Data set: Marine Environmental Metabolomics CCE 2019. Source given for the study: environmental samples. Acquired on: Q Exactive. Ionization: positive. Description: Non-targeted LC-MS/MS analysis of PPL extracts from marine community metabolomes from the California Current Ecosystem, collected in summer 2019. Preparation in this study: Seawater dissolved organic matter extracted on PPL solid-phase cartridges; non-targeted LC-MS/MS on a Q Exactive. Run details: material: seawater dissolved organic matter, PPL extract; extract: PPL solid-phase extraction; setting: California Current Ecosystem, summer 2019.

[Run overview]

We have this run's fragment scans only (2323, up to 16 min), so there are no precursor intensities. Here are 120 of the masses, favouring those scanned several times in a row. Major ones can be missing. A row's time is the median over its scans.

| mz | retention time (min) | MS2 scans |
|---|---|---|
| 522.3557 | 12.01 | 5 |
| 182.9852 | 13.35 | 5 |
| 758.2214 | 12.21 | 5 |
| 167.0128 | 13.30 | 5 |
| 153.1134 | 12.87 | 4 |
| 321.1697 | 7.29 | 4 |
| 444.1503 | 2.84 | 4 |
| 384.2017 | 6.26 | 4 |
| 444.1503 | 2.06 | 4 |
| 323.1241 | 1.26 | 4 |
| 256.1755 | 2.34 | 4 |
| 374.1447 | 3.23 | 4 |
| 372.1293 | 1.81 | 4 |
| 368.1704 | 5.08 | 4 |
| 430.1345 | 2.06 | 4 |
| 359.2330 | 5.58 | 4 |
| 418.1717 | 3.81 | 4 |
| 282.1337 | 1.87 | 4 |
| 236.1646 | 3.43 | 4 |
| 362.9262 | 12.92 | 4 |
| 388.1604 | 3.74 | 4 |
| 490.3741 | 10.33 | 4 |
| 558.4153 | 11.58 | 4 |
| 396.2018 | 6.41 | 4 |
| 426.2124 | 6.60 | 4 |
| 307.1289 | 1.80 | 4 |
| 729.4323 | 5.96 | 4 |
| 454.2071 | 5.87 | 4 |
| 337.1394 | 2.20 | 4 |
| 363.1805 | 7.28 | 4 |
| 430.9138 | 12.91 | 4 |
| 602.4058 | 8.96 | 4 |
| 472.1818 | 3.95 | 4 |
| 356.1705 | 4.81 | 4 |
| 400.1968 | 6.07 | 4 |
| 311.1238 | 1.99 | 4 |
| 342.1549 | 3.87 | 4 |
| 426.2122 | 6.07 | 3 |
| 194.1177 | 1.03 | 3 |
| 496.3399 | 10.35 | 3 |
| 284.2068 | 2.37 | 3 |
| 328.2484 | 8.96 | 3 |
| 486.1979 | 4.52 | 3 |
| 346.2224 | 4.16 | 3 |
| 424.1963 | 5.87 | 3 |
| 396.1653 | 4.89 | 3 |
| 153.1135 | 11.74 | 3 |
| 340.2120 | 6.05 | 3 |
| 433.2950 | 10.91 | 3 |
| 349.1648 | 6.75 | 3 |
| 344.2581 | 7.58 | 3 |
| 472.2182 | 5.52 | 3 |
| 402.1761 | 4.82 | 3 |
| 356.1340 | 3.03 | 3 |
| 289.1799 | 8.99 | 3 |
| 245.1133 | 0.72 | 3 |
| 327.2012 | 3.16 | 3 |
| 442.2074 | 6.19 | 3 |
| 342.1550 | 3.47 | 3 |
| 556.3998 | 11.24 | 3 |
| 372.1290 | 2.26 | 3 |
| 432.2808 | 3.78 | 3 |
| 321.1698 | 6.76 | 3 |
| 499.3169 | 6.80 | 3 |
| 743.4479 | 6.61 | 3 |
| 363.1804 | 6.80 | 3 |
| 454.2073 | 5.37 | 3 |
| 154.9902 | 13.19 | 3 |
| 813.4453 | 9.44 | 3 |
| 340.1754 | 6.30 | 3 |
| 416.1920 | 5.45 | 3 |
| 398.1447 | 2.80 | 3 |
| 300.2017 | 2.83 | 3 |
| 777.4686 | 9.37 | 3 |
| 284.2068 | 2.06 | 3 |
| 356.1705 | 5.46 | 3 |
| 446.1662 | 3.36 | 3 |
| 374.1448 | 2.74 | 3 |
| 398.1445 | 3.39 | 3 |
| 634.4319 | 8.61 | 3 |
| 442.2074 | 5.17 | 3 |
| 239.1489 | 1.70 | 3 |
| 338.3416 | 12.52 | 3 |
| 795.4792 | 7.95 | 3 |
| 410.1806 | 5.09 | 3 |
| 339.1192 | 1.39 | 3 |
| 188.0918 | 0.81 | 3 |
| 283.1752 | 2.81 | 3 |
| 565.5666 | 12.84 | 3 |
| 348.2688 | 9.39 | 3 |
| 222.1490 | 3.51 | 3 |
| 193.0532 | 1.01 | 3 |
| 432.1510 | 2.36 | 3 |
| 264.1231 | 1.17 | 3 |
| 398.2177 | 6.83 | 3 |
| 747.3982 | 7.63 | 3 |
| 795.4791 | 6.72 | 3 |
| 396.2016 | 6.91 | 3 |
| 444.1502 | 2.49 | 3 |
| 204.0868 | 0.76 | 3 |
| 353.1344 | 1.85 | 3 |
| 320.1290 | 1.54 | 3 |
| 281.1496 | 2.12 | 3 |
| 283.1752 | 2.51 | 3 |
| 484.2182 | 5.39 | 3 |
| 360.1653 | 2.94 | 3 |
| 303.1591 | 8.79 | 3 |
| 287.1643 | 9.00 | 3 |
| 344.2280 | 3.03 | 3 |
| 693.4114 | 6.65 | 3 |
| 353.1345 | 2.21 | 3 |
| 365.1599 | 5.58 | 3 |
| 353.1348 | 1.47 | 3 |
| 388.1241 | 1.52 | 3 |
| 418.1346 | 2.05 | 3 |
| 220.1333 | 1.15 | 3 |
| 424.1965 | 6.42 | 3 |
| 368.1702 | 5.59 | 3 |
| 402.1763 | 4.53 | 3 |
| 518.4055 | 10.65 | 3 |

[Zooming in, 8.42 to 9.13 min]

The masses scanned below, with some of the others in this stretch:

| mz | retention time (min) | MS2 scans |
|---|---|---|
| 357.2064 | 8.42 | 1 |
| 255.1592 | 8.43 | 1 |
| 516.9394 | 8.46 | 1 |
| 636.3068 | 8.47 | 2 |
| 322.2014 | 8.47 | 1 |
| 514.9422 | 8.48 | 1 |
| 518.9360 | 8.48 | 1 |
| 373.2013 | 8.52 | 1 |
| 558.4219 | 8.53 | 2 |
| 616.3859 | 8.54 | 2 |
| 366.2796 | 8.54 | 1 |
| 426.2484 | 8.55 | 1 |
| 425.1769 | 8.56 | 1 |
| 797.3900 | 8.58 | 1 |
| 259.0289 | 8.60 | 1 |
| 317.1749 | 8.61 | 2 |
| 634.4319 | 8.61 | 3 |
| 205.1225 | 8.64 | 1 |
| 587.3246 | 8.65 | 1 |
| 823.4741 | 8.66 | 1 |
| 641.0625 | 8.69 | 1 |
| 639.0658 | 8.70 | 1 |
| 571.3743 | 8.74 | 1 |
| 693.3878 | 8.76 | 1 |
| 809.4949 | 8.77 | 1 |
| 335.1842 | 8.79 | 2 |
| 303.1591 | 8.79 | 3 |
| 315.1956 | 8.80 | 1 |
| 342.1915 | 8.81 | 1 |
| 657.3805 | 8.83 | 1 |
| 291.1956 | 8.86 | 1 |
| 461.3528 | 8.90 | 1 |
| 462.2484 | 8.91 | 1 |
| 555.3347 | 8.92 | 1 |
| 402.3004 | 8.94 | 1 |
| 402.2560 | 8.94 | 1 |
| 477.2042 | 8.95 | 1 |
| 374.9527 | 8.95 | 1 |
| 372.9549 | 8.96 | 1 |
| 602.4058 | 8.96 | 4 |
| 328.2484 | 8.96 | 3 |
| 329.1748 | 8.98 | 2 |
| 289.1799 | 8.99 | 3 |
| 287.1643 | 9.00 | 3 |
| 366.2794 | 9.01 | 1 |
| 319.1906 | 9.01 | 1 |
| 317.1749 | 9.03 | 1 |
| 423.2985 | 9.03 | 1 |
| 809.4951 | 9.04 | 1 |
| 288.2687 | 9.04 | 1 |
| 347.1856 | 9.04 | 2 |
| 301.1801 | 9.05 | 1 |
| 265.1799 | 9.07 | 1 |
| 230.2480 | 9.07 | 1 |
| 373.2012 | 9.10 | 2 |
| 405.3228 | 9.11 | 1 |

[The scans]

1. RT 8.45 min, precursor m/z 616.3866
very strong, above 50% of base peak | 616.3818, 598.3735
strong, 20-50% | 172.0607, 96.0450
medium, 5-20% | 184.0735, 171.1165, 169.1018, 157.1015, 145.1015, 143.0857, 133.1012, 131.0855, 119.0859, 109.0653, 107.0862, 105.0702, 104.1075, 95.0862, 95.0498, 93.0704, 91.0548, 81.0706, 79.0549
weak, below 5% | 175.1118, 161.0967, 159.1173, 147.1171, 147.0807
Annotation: Ranked ion formulas (unconfirmed): C35H54NO8+ 0.62. If right, neutral C35H53NO8, [M+H]+. Assuming C35H54NO8+: peaks explained: 598.3735 C35H52NO7+, 175.1118 C12H15O+, 172.0607 C7H10NO4+, 171.1165 C13H15+, 169.1018 C13H13+, 161.0967 C11H13O+, 159.1173 C12H15+, 157.1015 C12H13+, 147.1171 C11H15+, 147.0807 C10H11O+, 143.0857 C11H11+, 131.0855 C10H11+, 119.0859 C9H11+, 109.0653 C7H9O+, 107.0862 C8H11+, 105.0702 C8H9+, 104.1075 C5H14NO+, 96.0450 C5H6NO+, 95.0862 C7H11+, 95.0498 C6H7O+, 93.0704 C7H9+, 91.0548 C7H7+, 81.0706 C6H9+, 79.0549 C6H7+.

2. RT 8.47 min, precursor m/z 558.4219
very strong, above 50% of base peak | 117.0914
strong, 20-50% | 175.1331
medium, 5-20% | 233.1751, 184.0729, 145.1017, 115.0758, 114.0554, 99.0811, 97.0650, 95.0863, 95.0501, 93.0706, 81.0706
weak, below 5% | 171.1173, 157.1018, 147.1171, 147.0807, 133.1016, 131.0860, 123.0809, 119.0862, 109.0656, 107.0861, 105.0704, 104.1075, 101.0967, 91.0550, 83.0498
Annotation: [M+NH4]+ of C27H56O10; probably PPG (9), CC(O)COC(C)COC(C)COC(C)COC(C)COC(C)COC(C)COC(C)COC(C)CO or a near isomer. (p = 0.77).
Structure candidates for C27H56O10 [M+NH4]+, most likely first:
- PPG (9), CC(O)COC(C)COC(C)COC(C)COC(C)COC(C)COC(C)COC(C)COC(C)CO: 34%
- something else: 66%
Annotated peaks:
- 81.0706 C6H9+
- 83.0498 C5H7O+
- 91.0550 C7H7+
- 93.0706 C7H9+
- 95.0501 C6H7O+
- 95.0863 C7H11+
- 97.0650 C6H9O+
- 99.0811 C6H11O+
- 101.0967 C6H13O+
- 105.0704 C8H9+
- 107.0861 C8H11+
- 109.0656 C7H9O+
- 115.0758 C6H11O2+
- 117.0914 C6H13O2+
- 119.0862 C9H11+
- 131.0860 C10H11+
- 157.1018 C12H13+
- 175.1331 C9H19O3+
- 233.1751 C12H25O4+

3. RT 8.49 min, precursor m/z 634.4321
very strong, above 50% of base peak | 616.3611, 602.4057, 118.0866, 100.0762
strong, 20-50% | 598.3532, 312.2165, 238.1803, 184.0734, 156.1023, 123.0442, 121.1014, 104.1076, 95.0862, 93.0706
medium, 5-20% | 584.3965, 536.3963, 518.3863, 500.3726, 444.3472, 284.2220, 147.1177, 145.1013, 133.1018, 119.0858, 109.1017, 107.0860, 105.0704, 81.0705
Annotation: Ranked ion formulas (unconfirmed): C36H60NO8+ 0.72. Assuming C36H60NO8+: assigned ions: 602.4057 C35H56NO7+, 584.3965 C35H54NO6+, 536.3963 C31H54NO6+, 518.3863 C31H52NO5+, 444.3472 C28H46NO3+, 284.2220 C16H30NO3+, 238.1803 C14H24NO2+, 156.1023 C8H14NO2+, 147.1177 C11H15+, 123.0442 C7H7O2+, 121.1014 C9H13+, 119.0858 C9H11+, 118.0866 C5H12NO2+, 109.1017 C8H13+, 107.0860 C8H11+, 105.0704 C8H9+, 104.1076 C5H14NO+, 100.0762 C5H10NO+, 95.0862 C7H11+, 93.0706 C7H9+, 81.0705 C6H9+.

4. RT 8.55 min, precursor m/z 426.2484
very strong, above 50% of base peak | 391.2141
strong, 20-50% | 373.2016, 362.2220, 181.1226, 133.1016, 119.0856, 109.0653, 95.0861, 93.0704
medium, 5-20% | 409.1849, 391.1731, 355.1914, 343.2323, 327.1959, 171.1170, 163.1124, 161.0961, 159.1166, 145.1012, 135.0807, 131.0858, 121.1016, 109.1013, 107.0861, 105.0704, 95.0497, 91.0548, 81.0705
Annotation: C22H36NO7+; most likely C22H32O7 as [M+NH4]+. No structure assigned. (p = 0.96).
Annotated peaks:
- 81.0705 C6H9+
- 91.0548 C7H7+
- 93.0704 C7H9+
- 95.0497 C6H7O+
- 95.0861 C7H11+
- 105.0704 C8H9+
- 107.0861 C8H11+
- 109.0653 C7H9O+
- 109.1013 C8H13+
- 119.0856 C9H11+
- 121.1016 C9H13+
- 131.0858 C10H11+
- 135.0807 C9H11O+
- 159.1166 C12H15+
- 161.0961 C11H13O+
- 163.1124 C11H15O+
- 171.1170 C13H15+
- 181.1226 C11H17O2+
- 327.1959 C21H27O3+
- 355.1914 C22H27O4+
- 373.2016 C22H29O5+

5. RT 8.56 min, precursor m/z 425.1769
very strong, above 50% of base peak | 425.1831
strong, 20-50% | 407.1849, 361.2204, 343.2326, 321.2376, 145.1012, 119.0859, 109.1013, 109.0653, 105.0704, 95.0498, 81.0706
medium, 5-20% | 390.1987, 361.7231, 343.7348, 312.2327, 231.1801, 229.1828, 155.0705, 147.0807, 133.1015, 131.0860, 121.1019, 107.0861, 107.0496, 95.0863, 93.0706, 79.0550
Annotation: Fragments with one fitting formula: 155.0705 C8H11O3+, 131.0860 C10H11+, 121.1019 C9H13+, 119.0859 C9H11+, 109.1013 C8H13+, 109.0653 C7H9O+, 107.0861 C8H11+, 107.0496 C7H7O+, 105.0704 C8H9+, 95.0863 C7H11+, 95.0498 C6H7O+, 93.0706 C7H9+, 81.0706 C6H9+.

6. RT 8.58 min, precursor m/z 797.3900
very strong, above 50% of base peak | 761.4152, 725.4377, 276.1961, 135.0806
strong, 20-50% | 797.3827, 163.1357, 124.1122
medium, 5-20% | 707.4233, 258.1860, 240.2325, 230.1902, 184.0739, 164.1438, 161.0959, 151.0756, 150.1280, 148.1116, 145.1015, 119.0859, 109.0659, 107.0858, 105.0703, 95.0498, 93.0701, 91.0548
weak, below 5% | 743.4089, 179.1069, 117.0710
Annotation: Neutral losses: HCl to 761.4152. Fragments with one fitting formula: 164.1438 C11H18N+, 150.1280 C10H16N+, 135.0806 C9H11O+, 124.1122 C8H14N+, 119.0859 C9H11+, 107.0858 C8H11+, 105.0703 C8H9+, 95.0498 C6H7O+, 93.0701 C7H9+, 91.0548 C7H7+.

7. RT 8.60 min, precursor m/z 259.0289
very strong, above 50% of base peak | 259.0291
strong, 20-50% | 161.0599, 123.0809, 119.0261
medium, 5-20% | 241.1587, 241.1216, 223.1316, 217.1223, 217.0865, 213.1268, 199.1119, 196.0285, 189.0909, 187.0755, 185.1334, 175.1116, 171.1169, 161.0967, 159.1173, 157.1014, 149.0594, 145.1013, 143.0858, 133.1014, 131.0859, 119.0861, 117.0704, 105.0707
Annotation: Best ion formula, uncertain: C12H13Cl2O2+. (p = 0.58).
Structure candidates for C12H12Cl2O2 [M+H]+, most likely first:
- 2,3,5,6-tetramethylbenzene-1,4-dicarbonyl chloride, Cc1c(C)c(C(=O)Cl)c(C)c(C)c1C(=O)Cl: 15%
- 2,4,5,6-tetramethylbenzene-1,3-dicarbonyl chloride, Cc1c(C)c(C(=O)Cl)c(C)c(C(=O)Cl)c1C: 8%
- 3,4,5,6-tetramethylbenzene-1,2-dicarbonyl chloride, Cc1c(C)c(C)c(C(=O)Cl)c(C(=O)Cl)c1C: 7%
- something else: 70%
Annotated peaks:
- 105.0707 C8H9+
- 117.0704 C9H9+
- 119.0261 C5H8ClO+
- 119.0861 C9H11+
- 123.0809 C8H11O+
- 131.0859 C10H11+
- 143.0858 C11H11+
- 149.0594 C9H9O2+
- 157.1014 C12H13+
- 161.0599 C10H9O2+
- 161.0967 C11H13O+
- 189.0909 C12H13O2+
- 196.0285 C10H9ClO2+•
- 259.0291 C12H13Cl2O2+ (precursor)

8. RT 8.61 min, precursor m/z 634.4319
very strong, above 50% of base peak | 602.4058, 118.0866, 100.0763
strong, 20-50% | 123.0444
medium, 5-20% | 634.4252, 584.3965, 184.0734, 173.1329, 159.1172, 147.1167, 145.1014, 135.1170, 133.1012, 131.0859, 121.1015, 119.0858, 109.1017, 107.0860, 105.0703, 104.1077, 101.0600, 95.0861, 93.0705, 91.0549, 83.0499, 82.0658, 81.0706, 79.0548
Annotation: C36H60NO8+; most likely C36H59NO8 as [M+H]+. No structure assigned. (p = 0.79).
Annotated peaks:
- 79.0548 C6H7+
- 81.0706 C6H9+
- 82.0658 C5H8N+
- 83.0499 C5H7O+
- 91.0549 C7H7+
- 93.0705 C7H9+
- 95.0861 C7H11+
- 100.0763 C5H10NO+
- 101.0600 C5H9O2+
- 104.1077 C5H14NO+
- 105.0703 C8H9+
- 107.0860 C8H11+
- 109.1017 C8H13+
- 118.0866 C5H12NO2+
- 119.0858 C9H11+
- 121.1015 C9H13+
- 123.0444 C7H7O2+
- 131.0859 C10H11+
- 135.1170 C10H15+
- 147.1167 C11H15+
- 159.1172 C12H15+
- 173.1329 C13H17+
- 584.3965 C35H54NO6+
- 602.4058 C35H56NO7+

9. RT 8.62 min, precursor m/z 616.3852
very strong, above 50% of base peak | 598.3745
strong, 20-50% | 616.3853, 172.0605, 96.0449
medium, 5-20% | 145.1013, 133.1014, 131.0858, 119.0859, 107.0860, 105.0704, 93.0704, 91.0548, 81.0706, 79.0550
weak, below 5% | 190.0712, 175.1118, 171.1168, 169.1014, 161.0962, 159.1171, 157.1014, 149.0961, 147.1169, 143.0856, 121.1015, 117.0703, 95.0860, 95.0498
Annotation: The ion is C35H54NO8+. (p = 0.98).
Annotated peaks:
- 79.0550 C6H7+
- 81.0706 C6H9+
- 91.0548 C7H7+
- 93.0704 C7H9+
- 95.0498 C6H7O+
- 95.0860 C7H11+
- 96.0449 C5H6NO+
- 105.0704 C8H9+
- 107.0860 C8H11+
- 119.0859 C9H11+
- 131.0858 C10H11+
- 143.0856 C11H11+
- 157.1014 C12H13+
- 159.1171 C12H15+
- 161.0962 C11H13O+
- 171.1168 C13H15+
- 172.0605 C7H10NO4+
- 175.1118 C12H15O+
- 598.3745 C35H52NO7+
- 616.3853 C35H54NO8+ (precursor)

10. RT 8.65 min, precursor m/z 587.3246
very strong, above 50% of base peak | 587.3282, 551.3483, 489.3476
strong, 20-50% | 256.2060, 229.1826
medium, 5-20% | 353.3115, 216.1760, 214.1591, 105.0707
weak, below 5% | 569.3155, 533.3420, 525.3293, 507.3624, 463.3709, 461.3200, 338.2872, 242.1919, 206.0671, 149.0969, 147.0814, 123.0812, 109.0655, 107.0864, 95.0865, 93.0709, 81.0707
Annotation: Neutral losses: HCl to 551.3483, H3PO4 to 489.3476.

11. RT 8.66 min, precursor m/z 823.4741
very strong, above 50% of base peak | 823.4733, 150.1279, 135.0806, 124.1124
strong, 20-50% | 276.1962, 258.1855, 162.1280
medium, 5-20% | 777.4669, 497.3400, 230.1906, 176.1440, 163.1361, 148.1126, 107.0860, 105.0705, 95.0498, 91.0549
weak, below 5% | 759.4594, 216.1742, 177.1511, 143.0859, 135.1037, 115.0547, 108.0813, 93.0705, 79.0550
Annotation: Fragments with one fitting formula: 162.1280 C11H16N+, 150.1279 C10H16N+, 148.1126 C10H14N+, 135.0806 C9H11O+, 124.1124 C8H14N+, 107.0860 C8H11+, 105.0705 C8H9+, 95.0498 C6H7O+, 91.0549 C7H7+.

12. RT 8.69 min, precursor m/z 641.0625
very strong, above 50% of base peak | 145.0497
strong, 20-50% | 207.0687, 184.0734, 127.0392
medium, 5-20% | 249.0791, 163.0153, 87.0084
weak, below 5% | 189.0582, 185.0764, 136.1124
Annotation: Fragments with one fitting formula: 145.0497 C6H9O4+, 127.0392 C6H7O3+, 87.0084 C3H3O3+.

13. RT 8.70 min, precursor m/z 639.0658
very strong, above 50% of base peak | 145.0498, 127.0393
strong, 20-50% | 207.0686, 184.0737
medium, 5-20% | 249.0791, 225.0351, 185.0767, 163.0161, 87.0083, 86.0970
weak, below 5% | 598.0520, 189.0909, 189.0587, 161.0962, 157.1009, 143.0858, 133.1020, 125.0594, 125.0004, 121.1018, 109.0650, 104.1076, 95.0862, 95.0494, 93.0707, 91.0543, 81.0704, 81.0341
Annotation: Fragments with one fitting formula: 145.0498 C6H9O4+, 127.0393 C6H7O3+, 87.0083 C3H3O3+, 86.0970 C5H12N+.

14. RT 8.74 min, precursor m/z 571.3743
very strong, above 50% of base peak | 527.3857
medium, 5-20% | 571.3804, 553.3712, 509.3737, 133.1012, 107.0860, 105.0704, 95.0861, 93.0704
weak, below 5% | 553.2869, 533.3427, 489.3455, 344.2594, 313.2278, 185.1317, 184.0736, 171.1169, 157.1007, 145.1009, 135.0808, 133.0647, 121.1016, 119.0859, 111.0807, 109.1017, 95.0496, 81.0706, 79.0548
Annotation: Best ion formula, uncertain: C33H51N2O6+. (p = 0.88).
Annotated peaks:
- 93.0704 C7H9+
- 95.0861 C7H11+
- 105.0704 C8H9+
- 107.0860 C8H11+
- 119.0859 C9H11+
- 135.0808 C9H11O+
- 509.3737 C32H49N2O3+
- 527.3857 C32H51N2O4+
- 571.3804 C33H51N2O6+ (precursor)

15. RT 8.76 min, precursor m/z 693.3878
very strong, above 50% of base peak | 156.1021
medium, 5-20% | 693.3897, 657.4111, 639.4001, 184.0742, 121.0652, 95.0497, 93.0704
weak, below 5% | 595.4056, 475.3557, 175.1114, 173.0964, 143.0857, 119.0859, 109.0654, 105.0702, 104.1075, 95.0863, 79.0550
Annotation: Fragments with one fitting formula: 156.1021 C8H14NO2+, 121.0652 C8H9O+, 95.0497 C6H7O+, 93.0704 C7H9+.

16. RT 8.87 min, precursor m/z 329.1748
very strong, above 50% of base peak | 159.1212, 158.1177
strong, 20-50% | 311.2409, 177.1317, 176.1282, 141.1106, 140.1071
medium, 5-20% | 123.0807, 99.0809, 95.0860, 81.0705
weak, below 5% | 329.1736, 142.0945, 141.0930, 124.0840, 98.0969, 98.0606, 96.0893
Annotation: The ion is C20H25O4+. A better scan would help confirm this. Some main peaks are unassigned, so the spectrum may be mixed.

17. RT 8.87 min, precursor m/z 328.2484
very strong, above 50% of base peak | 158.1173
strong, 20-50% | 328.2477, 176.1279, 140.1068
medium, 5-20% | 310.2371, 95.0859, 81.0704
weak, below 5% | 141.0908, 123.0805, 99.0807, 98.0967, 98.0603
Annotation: [M+H]+ of C18H33NO4; probably CC(C)CC1NC(=O)CCCCCCCC(C)OC(=O)CC1O or a near isomer. (p = 0.77).
Structure candidates for C18H33NO4 [M+H]+, most likely first:
- CC(C)CC1NC(=O)CCCCCCCC(C)OC(=O)CC1O: 32%
- something else: 68%
Annotated peaks:
- 81.0704 C6H9+
- 95.0859 C7H11+
- 99.0807 C6H11O+
- 123.0805 C8H11O+
- 140.1068 C8H14NO+
- 141.0908 C8H13O2+
- 158.1173 C8H16NO2+
- 176.1279 C8H18NO3+
- 328.2477 C18H34NO4+ (precursor)

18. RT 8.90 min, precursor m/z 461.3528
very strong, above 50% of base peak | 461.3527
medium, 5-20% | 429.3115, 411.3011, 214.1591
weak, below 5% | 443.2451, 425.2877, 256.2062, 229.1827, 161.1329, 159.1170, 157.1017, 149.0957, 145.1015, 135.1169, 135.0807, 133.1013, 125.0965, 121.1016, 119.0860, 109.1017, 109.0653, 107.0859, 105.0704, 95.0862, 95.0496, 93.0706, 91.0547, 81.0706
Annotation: Fragments with one fitting formula: 161.1329 C12H17+, 159.1170 C12H15+, 157.1017 C12H13+, 135.1169 C10H15+, 135.0807 C9H11O+, 125.0965 C8H13O+, 121.1016 C9H13+, 119.0860 C9H11+, 109.1017 C8H13+, 109.0653 C7H9O+, 107.0859 C8H11+, 105.0704 C8H9+, 95.0862 C7H11+, 95.0496 C6H7O+, 93.0706 C7H9+, 91.0547 C7H7+, 81.0706 C6H9+.

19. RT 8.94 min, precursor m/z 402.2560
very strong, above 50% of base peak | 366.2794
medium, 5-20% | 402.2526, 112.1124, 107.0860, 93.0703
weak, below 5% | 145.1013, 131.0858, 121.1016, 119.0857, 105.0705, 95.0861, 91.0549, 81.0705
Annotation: Best ion formula, uncertain: C25H37ClNO+. (p = 0.58).
Annotated peaks:
- 93.0703 C7H9+
- 107.0860 C8H11+
- 112.1124 C7H14N+
- 366.2794 C25H36NO+
- 402.2526 C25H37ClNO+ (precursor)

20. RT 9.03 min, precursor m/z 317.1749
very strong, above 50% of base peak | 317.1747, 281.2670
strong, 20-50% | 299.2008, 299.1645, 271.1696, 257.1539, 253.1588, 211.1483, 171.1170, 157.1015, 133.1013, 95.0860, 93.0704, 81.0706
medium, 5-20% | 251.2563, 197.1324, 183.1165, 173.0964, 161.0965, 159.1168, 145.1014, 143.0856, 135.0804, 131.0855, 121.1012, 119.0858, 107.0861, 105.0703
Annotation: The ion is C19H25O4+. (p = 1.00).
Annotated peaks:
- 81.0706 C6H9+
- 93.0704 C7H9+
- 95.0860 C7H11+
- 105.0703 C8H9+
- 107.0861 C8H11+
- 119.0858 C9H11+
- 121.1012 C9H13+
- 131.0855 C10H11+
- 135.0804 C9H11O+
- 143.0856 C11H11+
- 157.1015 C12H13+
- 159.1168 C12H15+
- 161.0965 C11H13O+
- 171.1170 C13H15+
- 173.0964 C12H13O+
- 183.1165 C14H15+
- 197.1324 C15H17+
- 211.1483 C16H19+
- 253.1588 C18H21O+
- 257.1539 C17H21O2+
- 271.1696 C18H23O2+
- 299.1645 C19H23O3+
- 317.1747 C19H25O4+ (precursor)

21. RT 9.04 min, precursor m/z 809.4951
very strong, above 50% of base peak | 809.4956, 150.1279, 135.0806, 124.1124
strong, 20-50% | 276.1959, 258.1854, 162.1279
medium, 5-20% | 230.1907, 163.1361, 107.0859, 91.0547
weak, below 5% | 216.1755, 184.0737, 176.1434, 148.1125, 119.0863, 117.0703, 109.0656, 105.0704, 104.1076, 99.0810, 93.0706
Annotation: Fragments with one fitting formula: 162.1279 C11H16N+, 150.1279 C10H16N+, 135.0806 C9H11O+, 124.1124 C8H14N+, 107.0859 C8H11+, 91.0547 C7H7+.

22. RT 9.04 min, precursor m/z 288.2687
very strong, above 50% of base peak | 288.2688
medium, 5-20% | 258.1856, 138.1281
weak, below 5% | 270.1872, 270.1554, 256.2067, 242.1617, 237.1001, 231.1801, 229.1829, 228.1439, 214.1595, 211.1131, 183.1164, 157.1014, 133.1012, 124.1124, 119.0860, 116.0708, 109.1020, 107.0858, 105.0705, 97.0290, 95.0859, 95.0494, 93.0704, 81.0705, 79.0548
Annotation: Best ion formula, uncertain: C20H34N+.

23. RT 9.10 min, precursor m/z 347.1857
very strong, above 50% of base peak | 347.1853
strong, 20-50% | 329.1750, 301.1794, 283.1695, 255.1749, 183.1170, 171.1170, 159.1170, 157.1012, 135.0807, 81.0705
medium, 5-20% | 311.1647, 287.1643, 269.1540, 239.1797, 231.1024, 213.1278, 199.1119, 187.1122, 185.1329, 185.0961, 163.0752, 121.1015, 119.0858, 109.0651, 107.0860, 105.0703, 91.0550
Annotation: C20H27O5+; most likely C20H26O5 as [M+H]+. No structure assigned. (p = 0.86).
Annotated peaks:
- 81.0705 C6H9+
- 91.0550 C7H7+
- 105.0703 C8H9+
- 107.0860 C8H11+
- 109.0651 C7H9O+
- 119.0858 C9H11+
- 121.1015 C9H13+
- 135.0807 C9H11O+
- 157.1012 C12H13+
- 159.1170 C12H15+
- 163.0752 C10H11O2+
- 171.1170 C13H15+
- 183.1170 C14H15+
- 185.0961 C13H13O+
- 185.1329 C14H17+
- 187.1122 C13H15O+
- 199.1119 C14H15O+
- 213.1278 C15H17O+
- 231.1024 C14H15O3+
- 239.1797 C18H23+
- 255.1749 C18H23O+
- 269.1540 C18H21O2+
- 283.1695 C19H23O2+
- 287.1643 C18H23O3+
- 311.1647 C20H23O3+
- 329.1750 C20H25O4+
- 347.1853 C20H27O5+ (precursor)

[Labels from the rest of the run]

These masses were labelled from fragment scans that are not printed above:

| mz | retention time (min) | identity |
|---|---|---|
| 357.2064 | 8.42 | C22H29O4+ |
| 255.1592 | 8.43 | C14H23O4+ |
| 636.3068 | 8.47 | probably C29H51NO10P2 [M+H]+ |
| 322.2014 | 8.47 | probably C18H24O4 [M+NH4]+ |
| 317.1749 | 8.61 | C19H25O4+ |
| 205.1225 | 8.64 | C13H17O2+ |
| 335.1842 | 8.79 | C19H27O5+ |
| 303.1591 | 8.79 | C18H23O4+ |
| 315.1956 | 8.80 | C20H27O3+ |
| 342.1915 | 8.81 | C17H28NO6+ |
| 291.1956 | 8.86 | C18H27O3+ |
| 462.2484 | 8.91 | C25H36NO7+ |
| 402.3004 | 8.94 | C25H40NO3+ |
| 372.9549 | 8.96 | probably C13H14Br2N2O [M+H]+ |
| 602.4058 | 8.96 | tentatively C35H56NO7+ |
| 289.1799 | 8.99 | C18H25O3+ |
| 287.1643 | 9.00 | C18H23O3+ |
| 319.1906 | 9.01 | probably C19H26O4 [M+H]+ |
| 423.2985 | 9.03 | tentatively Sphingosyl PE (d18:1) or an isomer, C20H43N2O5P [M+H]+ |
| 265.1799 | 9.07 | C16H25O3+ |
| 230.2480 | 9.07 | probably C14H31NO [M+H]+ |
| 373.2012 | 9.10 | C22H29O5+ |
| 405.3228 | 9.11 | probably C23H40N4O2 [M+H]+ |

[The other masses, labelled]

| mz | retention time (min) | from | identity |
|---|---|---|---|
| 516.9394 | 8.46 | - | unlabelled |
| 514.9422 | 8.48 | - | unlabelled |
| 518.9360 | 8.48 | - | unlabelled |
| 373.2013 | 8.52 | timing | probably [M+H-2H2O]+ of the molecule that gives 426.2484 (C22H32O7) |
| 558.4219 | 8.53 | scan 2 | likely PPG (9) or an isomer, C27H56O10 [M+NH4]+, usually a lab contaminant |
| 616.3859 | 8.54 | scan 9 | C35H54NO8+ |
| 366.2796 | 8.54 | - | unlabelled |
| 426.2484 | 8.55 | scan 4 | probably C22H32O7 [M+NH4]+ |
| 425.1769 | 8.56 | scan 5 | unlabelled |
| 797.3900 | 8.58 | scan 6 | unlabelled |
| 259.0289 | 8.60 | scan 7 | tentatively C12H13Cl2O2+ |
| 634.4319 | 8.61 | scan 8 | probably C36H59NO8 [M+H]+ |
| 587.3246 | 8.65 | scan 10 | unlabelled |
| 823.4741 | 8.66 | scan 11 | unlabelled |
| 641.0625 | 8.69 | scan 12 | unlabelled |
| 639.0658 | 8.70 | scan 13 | unlabelled |
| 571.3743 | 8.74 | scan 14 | tentatively C33H51N2O6+ |
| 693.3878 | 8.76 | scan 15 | unlabelled |
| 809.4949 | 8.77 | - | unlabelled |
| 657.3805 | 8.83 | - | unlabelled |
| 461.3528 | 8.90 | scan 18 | unlabelled |
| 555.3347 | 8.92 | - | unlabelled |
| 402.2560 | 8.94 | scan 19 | tentatively C25H37ClNO+ |
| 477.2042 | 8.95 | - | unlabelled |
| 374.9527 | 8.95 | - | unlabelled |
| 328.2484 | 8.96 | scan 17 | likely CC(C)CC1NC(=O)CCCCCCCC(C)OC(=O)CC1O or an isomer, C18H33NO4 [M+H]+ |
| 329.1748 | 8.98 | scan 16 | probably C20H25O4+ (the spectrum may be mixed) |
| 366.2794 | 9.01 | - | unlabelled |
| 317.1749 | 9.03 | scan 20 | C19H25O4+ |
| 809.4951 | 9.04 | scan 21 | unlabelled |
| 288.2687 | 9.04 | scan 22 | tentatively C20H34N+ |
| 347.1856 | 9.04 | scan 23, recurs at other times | probably C20H26O5 [M+H]+ (perhaps background, or a peak's tail) |
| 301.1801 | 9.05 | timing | probably [M+H-H2O]+ of the molecule that gives 319.1906 (C19H26O4) |

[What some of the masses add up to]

- At 8.55 min, 2 masses probably come from one molecule, C22H32O7: 426.2484 [M+NH4]+ and 373.2013 [M+H-2H2O]+.
- At 9.01 min, 2 masses probably come from one molecule, C19H26O4: 319.1906 [M+H]+ and 301.1801 [M+H-H2O]+.